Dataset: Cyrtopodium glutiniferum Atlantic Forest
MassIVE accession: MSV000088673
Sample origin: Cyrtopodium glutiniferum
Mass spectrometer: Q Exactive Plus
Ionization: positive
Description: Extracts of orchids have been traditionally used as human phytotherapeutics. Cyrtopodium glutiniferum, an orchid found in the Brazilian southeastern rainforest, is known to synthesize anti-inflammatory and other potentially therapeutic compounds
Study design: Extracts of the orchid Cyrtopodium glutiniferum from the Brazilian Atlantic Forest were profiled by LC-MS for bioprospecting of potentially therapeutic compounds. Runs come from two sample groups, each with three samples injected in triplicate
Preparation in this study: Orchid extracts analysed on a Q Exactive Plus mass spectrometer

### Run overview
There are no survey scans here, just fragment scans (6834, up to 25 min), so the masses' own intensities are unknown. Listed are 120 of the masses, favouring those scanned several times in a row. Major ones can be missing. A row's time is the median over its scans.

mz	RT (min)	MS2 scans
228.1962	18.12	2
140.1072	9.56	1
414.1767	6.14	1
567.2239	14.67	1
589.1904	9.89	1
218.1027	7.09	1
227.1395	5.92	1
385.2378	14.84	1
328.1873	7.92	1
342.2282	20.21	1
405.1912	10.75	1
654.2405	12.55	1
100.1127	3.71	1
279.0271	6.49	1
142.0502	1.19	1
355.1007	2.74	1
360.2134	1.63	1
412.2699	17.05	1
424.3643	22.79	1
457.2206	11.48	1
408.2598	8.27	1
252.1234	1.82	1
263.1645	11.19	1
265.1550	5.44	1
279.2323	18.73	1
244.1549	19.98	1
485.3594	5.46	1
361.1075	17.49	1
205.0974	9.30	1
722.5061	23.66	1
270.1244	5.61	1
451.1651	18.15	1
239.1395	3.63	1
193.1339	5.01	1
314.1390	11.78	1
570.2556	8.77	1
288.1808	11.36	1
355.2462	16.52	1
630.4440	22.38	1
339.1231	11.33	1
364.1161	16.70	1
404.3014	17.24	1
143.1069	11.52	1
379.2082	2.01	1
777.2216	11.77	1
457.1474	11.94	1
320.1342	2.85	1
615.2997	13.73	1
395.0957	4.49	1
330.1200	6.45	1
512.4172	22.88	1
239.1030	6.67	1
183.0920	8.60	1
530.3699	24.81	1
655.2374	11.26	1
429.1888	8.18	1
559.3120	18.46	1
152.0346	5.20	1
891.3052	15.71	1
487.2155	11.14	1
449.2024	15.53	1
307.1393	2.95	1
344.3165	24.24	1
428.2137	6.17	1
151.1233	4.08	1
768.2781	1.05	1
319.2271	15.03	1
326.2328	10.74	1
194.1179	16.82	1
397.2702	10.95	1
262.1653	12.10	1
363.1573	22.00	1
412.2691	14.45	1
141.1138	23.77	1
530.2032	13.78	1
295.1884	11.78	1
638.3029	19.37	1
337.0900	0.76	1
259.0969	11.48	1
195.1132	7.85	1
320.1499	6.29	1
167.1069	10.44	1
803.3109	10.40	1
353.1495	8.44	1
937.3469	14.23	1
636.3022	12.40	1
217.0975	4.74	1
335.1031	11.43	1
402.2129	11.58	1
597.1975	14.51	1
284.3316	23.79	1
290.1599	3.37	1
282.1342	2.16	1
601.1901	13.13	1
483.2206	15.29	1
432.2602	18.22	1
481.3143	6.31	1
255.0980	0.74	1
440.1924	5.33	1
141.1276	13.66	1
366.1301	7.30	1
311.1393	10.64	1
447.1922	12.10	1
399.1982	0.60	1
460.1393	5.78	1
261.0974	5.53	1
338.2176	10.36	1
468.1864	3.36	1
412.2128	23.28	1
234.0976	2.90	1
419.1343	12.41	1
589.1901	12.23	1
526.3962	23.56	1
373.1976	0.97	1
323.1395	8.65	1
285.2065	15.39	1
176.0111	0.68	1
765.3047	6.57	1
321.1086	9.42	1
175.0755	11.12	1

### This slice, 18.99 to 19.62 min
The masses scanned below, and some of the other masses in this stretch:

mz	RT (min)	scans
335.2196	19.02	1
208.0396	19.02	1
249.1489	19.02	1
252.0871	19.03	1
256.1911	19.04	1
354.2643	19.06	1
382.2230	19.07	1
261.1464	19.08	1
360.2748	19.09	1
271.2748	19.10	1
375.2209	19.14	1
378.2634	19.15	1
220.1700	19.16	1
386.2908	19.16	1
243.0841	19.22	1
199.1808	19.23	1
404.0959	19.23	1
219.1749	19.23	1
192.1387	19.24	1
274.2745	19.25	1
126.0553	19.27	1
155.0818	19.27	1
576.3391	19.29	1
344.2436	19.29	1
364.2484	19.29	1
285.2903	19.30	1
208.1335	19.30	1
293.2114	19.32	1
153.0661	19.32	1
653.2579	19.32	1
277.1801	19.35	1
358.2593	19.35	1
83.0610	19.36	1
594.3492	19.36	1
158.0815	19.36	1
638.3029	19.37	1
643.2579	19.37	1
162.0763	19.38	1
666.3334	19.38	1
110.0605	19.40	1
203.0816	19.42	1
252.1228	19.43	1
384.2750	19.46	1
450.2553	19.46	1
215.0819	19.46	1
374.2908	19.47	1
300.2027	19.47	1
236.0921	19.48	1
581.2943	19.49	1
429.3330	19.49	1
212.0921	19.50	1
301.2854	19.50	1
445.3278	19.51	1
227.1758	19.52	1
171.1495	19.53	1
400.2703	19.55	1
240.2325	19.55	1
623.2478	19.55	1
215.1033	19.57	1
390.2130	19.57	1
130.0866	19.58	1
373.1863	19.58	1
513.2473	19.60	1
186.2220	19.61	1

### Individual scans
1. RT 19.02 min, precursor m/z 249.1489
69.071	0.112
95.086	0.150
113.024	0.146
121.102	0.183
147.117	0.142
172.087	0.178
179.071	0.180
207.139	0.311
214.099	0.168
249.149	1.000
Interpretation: The ion is C15H21O3+. Confidence 1.00.

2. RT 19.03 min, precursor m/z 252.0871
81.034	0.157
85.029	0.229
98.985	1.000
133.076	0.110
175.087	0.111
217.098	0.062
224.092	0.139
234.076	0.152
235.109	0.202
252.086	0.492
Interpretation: Ion formula probably C12H14NO5+. This ion alone may not settle the call. Some main peaks are unassigned, so the spectrum may be mixed.

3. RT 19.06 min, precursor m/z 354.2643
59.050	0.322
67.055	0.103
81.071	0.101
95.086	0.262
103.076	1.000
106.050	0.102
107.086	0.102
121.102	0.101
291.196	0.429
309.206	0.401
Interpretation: The ion is C20H36NO4+. Confidence 1.00.

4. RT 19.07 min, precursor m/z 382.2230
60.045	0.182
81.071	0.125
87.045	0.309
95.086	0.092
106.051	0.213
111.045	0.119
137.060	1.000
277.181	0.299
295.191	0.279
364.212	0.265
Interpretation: The ion is C20H32NO6+. Confidence 0.99.

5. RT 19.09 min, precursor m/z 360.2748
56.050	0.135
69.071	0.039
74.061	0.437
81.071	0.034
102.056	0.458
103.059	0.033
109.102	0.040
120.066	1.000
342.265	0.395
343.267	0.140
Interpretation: Likely formula C19H37NO5 ([M+H]+, ion C19H38NO5+). Confidence 0.99. Likely class: Carboxylic acids and derivatives.

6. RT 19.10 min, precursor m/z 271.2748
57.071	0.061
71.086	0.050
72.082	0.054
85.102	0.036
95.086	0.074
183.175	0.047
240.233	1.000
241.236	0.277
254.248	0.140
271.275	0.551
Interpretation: Likely formula C16H34N2O ([M+H]+, ion C16H35N2O+). Confidence 0.95.
Possible structures for C16H34N2O [M+H]+ (probability): 0.40 N-[3-(methylamino)propyl]dodecanamide, CCCCCCCCCCCC(=O)NCCCNC; 0.60 something else

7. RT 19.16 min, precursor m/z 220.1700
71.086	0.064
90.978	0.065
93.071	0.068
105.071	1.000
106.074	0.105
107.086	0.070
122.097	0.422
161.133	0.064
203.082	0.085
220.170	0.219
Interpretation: Likely formula C14H21NO ([M+H]+, ion C14H22NO+). Confidence 0.99. Likely class: Fatty Acyls.
Possible structures for C14H21NO [M+H]+ (probability): 0.13 Phenylethylamide 219.2, CCCCCC(=O)NCCc1ccccc1; 0.87 something else

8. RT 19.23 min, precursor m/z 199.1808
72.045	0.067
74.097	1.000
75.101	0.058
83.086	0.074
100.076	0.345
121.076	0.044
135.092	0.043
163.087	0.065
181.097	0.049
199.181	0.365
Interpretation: Likely formula C11H22N2O ([M+H]+, ion C11H23N2O+). Confidence 0.97. Likely class: Organic carbonic acids and derivatives.
Possible structures for C11H22N2O [M+H]+ (probability): 0.17 3-cyclohexyl-1,1-diethylurea, CCN(CC)C(=O)NC1CCCCC1; 0.05 3-(cyclopentylmethyl)-1,1-diethylurea, CCN(CC)C(=O)NCC1CCCC1; 0.78 something else

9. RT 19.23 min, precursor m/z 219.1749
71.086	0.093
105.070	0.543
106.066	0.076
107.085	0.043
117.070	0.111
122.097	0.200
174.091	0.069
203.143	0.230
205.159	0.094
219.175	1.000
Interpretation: The ion is C15H23O+. Confidence 0.98.

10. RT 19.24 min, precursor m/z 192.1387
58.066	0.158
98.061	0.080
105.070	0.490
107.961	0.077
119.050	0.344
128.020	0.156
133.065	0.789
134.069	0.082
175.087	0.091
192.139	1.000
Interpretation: The ion is C12H18NO+. Confidence 0.99.

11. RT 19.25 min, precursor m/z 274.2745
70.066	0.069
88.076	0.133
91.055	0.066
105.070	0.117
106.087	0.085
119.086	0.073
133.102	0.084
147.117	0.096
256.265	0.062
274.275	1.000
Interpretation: The ion is C16H36NO2+. Confidence 0.98. Likely class: Fatty Acyls.

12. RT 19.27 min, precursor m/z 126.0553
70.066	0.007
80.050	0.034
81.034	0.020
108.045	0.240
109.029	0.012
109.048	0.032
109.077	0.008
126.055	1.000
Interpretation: The ion is C6H8NO2+. Confidence 1.00.

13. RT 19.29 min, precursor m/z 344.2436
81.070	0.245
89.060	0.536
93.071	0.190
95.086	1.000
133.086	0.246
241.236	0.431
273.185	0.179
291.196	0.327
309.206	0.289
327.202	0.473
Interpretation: Likely formula C18H30O5 ([M+NH4]+, ion C18H34NO5+). Confidence 0.98.

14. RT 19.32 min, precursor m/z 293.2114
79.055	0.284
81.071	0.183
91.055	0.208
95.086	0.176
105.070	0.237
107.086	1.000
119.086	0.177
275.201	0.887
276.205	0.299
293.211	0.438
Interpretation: The ion is C18H29O3+. Confidence 0.99.

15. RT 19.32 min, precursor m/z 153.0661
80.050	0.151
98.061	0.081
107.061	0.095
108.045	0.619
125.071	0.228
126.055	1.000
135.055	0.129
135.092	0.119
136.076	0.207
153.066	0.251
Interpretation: The ion is C7H9N2O2+. Confidence 0.99.

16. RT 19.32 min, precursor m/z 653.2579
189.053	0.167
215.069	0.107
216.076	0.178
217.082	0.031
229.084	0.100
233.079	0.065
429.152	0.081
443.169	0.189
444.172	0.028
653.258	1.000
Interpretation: Likely formula C33H42O12 ([M+Na]+, ion C33H42NaO12+). Confidence 0.94.

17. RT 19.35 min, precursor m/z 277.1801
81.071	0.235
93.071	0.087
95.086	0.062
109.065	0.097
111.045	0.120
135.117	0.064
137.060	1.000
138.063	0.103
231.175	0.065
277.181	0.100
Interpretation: The ion is C17H25O3+. Confidence 1.00.

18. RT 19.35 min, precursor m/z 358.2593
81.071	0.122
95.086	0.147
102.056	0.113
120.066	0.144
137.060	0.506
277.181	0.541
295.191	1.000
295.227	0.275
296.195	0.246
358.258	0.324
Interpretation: The ion is C19H36NO5+. Confidence 0.97.

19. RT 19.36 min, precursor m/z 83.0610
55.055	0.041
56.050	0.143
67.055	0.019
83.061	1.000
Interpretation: Ion formula probably C4H7N2+. Confidence 0.83.
Possible structures for C4H6N2 [M+H]+ (probability): 0.09 Fomepizole, Cc1cn[nH]c1; 0.07 4-methylimidazole, Cc1cnc[nH]1; 0.05 1-Methylimidazole, Cn1ccnc1; 0.04 2-Methylimidazole, Cc1ncc[nH]1; 0.75 something else

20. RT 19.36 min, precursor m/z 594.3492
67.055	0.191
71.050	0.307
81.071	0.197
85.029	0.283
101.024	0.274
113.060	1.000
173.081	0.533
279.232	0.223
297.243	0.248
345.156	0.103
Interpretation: Ion formula probably C28H52NO12+. Confidence 0.78.

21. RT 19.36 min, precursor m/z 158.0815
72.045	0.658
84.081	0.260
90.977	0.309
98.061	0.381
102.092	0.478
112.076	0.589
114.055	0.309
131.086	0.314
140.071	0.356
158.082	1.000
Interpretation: Likely formula C7H11NO3 ([M+H]+, ion C7H12NO3+). Confidence 0.73.

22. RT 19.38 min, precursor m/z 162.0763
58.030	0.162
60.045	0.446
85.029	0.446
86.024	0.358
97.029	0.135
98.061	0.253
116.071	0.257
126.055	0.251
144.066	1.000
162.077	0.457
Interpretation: The ion is C6H12NO4+. Confidence 1.00.
Possible structures (probability): 0.11 2-amino-3,4,5,6-tetrahydroxyhexanal, NC(C=O)C(O)C(O)C(O)CO as [M+H-H2O]+; 0.05 Glucosamine, NC1C(O)OC(CO)C(O)C1O as [M+H-H2O]+; 0.03 3-amino-2,3-dideoxy-scyllo-inosose, NC1CC(=O)C(O)C(O)C1O as [M+H]+; 0.81 something else

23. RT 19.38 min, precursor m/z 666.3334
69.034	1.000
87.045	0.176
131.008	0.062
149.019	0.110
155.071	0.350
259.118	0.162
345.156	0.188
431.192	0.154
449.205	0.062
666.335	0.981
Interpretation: Likely formula C30H48O15 ([M+NH4]+, ion C30H52NO15+). Confidence 0.90. Likely class: Carboxylic acids and derivatives.
Possible structures for C30H48O15 [M+NH4]+ (probability): 0.22 CCOC(=O)CC(C)OC(=O)CC(C)OC(=O)CC(C)OC(=O)CC(C)OC(=O)CC(C)OC(=O)CC(C)OC(=O)CC(C)O (in silico); 0.78 something else

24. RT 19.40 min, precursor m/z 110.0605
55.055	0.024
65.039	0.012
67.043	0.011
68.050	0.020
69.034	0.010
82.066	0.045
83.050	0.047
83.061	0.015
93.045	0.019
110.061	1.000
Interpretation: The ion is C6H8NO+. Confidence 0.95.

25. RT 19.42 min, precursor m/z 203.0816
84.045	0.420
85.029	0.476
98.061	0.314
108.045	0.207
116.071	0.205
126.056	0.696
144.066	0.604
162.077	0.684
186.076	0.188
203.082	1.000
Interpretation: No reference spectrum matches. No confident formula. By mass alone: 126.056 C6H8NO2+, 108.045 C6H6NO+, 98.061 C5H8NO+, 85.029 C4H5O2+, 84.045 C4H6NO+. Often a marker: 84.045 (glutamate or glutamine fragment); isomers are possible.

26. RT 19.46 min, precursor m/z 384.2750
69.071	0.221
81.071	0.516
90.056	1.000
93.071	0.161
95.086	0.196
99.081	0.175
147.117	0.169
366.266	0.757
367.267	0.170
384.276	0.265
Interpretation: The ion is C21H38NO5+. Confidence 1.00. Likely class: Carboxylic acids and derivatives.

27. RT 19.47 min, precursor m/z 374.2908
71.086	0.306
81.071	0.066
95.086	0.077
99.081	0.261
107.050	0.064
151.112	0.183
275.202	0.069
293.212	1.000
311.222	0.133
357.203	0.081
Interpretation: Likely formula C20H36O5 ([M+NH4]+, ion C20H40NO5+). Confidence 0.91.

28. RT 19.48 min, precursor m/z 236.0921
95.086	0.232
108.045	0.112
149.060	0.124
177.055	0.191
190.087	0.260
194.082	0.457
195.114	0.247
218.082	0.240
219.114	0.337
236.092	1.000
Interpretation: The ion is C12H14NO4+. Confidence 0.99.

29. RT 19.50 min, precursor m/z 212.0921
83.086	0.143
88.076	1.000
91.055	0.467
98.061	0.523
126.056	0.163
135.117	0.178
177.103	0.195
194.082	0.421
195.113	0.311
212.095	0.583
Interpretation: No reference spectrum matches. Candidate ion formulas, none certain: C10H14NO4+ 0.91. If right, neutral C10H13NO4, [M+H]+. Precursor loses H2O to 194.082. By mass alone: 126.056 C6H8NO2+, 98.061 C5H8NO+, 91.055 C7H7+, 88.076 C4H10NO+, 83.086 C6H11+. Often a marker: 91.055 (benzyl or tropylium); isomers are possible.

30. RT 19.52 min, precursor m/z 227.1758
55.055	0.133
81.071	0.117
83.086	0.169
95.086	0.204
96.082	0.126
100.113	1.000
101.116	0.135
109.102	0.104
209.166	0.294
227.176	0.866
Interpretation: Ion formula probably C12H23N2O2+. Confidence 0.88.

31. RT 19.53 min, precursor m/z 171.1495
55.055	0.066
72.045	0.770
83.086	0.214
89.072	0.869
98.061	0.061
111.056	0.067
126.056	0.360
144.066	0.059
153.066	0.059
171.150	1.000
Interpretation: Likely formula C9H18N2O ([M+H]+, ion C9H19N2O+). Confidence 0.95.
Possible structures for C9H18N2O [M+H]+ (probability): 0.20 3-Cyclohexyl-1,1-dimethylurea, CN(C)C(=O)NC1CCCCC1; 0.80 something else

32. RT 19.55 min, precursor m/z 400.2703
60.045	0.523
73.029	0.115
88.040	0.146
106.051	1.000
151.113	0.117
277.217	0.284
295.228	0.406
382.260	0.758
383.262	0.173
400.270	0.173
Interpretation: The ion is C21H38NO6+. Confidence 1.00.

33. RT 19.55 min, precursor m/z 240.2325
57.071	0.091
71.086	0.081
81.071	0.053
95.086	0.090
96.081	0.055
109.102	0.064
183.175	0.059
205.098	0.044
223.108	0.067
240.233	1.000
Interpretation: The ion is C15H30NO+. Confidence 0.92.

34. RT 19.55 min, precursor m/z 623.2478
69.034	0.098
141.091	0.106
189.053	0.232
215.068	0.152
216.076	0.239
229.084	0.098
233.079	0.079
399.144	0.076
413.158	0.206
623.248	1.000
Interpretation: Likely formula C32H40O11 ([M+Na]+, ion C32H40NaO11+). Confidence 0.99.

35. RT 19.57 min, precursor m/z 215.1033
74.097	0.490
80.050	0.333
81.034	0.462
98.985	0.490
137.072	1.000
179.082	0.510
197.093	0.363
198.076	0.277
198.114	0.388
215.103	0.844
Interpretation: Likely formula C9H14N2O4 ([M+H]+, ion C9H15N2O4+). Confidence 0.98. Likely class: Diazines.
Possible structures for C9H14N2O4 [M+H]+ (probability): 0.07 1-(5-methylpyrazin-2-yl)butane-1,2,3,4-tetrol, Cc1cnc(C(O)C(O)C(O)CO)cn1; 0.07 1-(6-methylpyrazin-2-yl)butane-1,2,3,4-tetrol, Cc1cncc(C(O)C(O)C(O)CO)n1; 0.86 something else

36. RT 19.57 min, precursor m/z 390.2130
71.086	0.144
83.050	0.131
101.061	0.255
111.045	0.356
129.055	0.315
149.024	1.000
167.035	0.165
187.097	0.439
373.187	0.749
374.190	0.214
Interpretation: Likely formula C18H28O8 ([M+NH4]+, ion C18H32NO8+). Confidence 0.92.

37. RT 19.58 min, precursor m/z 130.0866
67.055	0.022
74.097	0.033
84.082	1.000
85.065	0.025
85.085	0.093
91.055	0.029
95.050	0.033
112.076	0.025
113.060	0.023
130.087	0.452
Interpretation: Likely formula C6H11NO2 ([M+H]+, ion C6H12NO2+). Confidence 0.91.

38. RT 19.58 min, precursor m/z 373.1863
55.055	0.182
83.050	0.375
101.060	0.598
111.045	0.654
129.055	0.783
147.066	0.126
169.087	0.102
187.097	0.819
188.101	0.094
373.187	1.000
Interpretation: Appears at about the same time as scan 36, and together they fit one molecule, C18H28O8, as [M+NH4]+ there and [M+H]+ here. So this ion is probably C18H29O8+.

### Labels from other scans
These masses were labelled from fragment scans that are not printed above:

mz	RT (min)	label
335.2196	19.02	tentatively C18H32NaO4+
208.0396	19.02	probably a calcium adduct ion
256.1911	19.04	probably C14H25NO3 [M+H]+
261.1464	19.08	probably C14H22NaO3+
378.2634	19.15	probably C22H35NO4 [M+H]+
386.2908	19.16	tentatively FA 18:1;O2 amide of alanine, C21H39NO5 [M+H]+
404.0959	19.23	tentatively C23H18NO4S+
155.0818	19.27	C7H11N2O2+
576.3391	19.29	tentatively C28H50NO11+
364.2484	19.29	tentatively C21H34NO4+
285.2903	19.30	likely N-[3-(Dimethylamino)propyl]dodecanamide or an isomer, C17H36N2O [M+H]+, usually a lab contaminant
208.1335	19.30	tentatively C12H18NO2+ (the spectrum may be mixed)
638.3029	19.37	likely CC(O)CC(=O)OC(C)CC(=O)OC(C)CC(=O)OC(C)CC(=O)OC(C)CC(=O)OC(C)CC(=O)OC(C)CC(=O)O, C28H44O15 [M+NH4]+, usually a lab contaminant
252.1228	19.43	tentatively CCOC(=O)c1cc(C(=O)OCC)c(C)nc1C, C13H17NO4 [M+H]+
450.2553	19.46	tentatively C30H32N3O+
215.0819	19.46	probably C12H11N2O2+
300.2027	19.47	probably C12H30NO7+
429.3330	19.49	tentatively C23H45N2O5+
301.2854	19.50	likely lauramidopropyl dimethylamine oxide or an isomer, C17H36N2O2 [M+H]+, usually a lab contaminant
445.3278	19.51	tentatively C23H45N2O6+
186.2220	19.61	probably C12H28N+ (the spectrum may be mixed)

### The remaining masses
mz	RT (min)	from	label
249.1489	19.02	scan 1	C15H21O3+
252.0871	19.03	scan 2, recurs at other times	tentatively C12H14NO5+ (the spectrum may be mixed) (perhaps background, or a peak's tail)
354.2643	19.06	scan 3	C20H36NO4+
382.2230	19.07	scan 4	C20H32NO6+
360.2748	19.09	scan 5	probably C19H37NO5 [M+H]+
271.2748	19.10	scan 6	probably C16H34N2O [M+H]+
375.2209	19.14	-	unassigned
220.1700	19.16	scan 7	probably C14H21NO [M+H]+
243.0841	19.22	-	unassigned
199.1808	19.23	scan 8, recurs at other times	probably C11H22N2O [M+H]+ (perhaps background, or a peak's tail)
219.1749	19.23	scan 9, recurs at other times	C15H23O+ (perhaps background, or a peak's tail)
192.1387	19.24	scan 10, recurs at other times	C12H18NO+ (perhaps background, or a peak's tail)
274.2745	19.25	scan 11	C16H36NO2+
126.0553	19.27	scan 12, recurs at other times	C6H8NO2+ (perhaps background, or a peak's tail)
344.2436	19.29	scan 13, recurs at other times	probably C18H30O5 [M+NH4]+ (perhaps background, or a peak's tail)
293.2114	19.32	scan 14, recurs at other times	C18H29O3+ (perhaps background, or a peak's tail)
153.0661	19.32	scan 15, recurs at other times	C7H9N2O2+ (perhaps background, or a peak's tail)
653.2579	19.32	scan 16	probably C33H42O12 [M+Na]+
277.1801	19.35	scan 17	C17H25O3+
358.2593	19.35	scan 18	C19H36NO5+
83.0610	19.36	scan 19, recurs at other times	tentatively C4H7N2+ (perhaps background, or a peak's tail)
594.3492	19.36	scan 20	tentatively C28H52NO12+
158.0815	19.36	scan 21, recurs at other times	probably C7H11NO3 [M+H]+ (perhaps background, or a peak's tail)
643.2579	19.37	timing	probably [M+Na]+ of the molecule that gives 638.3029 (C28H44O15), usually a lab contaminant
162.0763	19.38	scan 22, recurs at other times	C6H12NO4+ (perhaps background, or a peak's tail)
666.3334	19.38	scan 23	probably C30H48O15 [M+NH4]+
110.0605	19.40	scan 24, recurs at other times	C6H8NO+ (perhaps background, or a peak's tail)
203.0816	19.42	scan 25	unassigned
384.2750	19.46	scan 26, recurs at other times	C21H38NO5+ (perhaps background, or a peak's tail)
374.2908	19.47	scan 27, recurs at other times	probably C20H36O5 [M+NH4]+ (perhaps background, or a peak's tail)
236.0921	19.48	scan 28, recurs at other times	C12H14NO4+ (perhaps background, or a peak's tail)
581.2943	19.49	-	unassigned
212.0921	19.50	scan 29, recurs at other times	unassigned (perhaps background, or a peak's tail)
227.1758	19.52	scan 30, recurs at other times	tentatively C12H23N2O2+ (perhaps background, or a peak's tail)
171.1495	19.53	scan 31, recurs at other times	probably C9H18N2O [M+H]+ (perhaps background, or a peak's tail)
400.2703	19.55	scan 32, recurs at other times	C21H38NO6+ (perhaps background, or a peak's tail)
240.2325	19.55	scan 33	C15H30NO+
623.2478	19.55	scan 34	probably C32H40O11 [M+Na]+
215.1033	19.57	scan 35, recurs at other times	probably C9H14N2O4 [M+H]+ (perhaps background, or a peak's tail)
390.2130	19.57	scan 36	probably C18H28O8 [M+NH4]+
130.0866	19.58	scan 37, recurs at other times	probably C6H11NO2 [M+H]+ (perhaps background, or a peak's tail)
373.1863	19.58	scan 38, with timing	probably [M+H]+ of the molecule that gives 390.2130 (C18H28O8)
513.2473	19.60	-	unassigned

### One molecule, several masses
- At 19.37 min, 2 masses probably come from one molecule, likely CC(O)CC(=O)OC(C)CC(=O)OC(C)CC(=O)OC(C)CC(=O)OC(C)CC(=O)OC(C)CC(=O)OC(C)CC(=O)O (C28H44O15), usually a lab contaminant: 638.3029 [M+NH4]+ and 643.2579 [M+Na]+.
- At 19.57 min, 2 masses probably come from one molecule, C18H28O8: 390.2130 [M+NH4]+ and 373.1863 [M+H]+.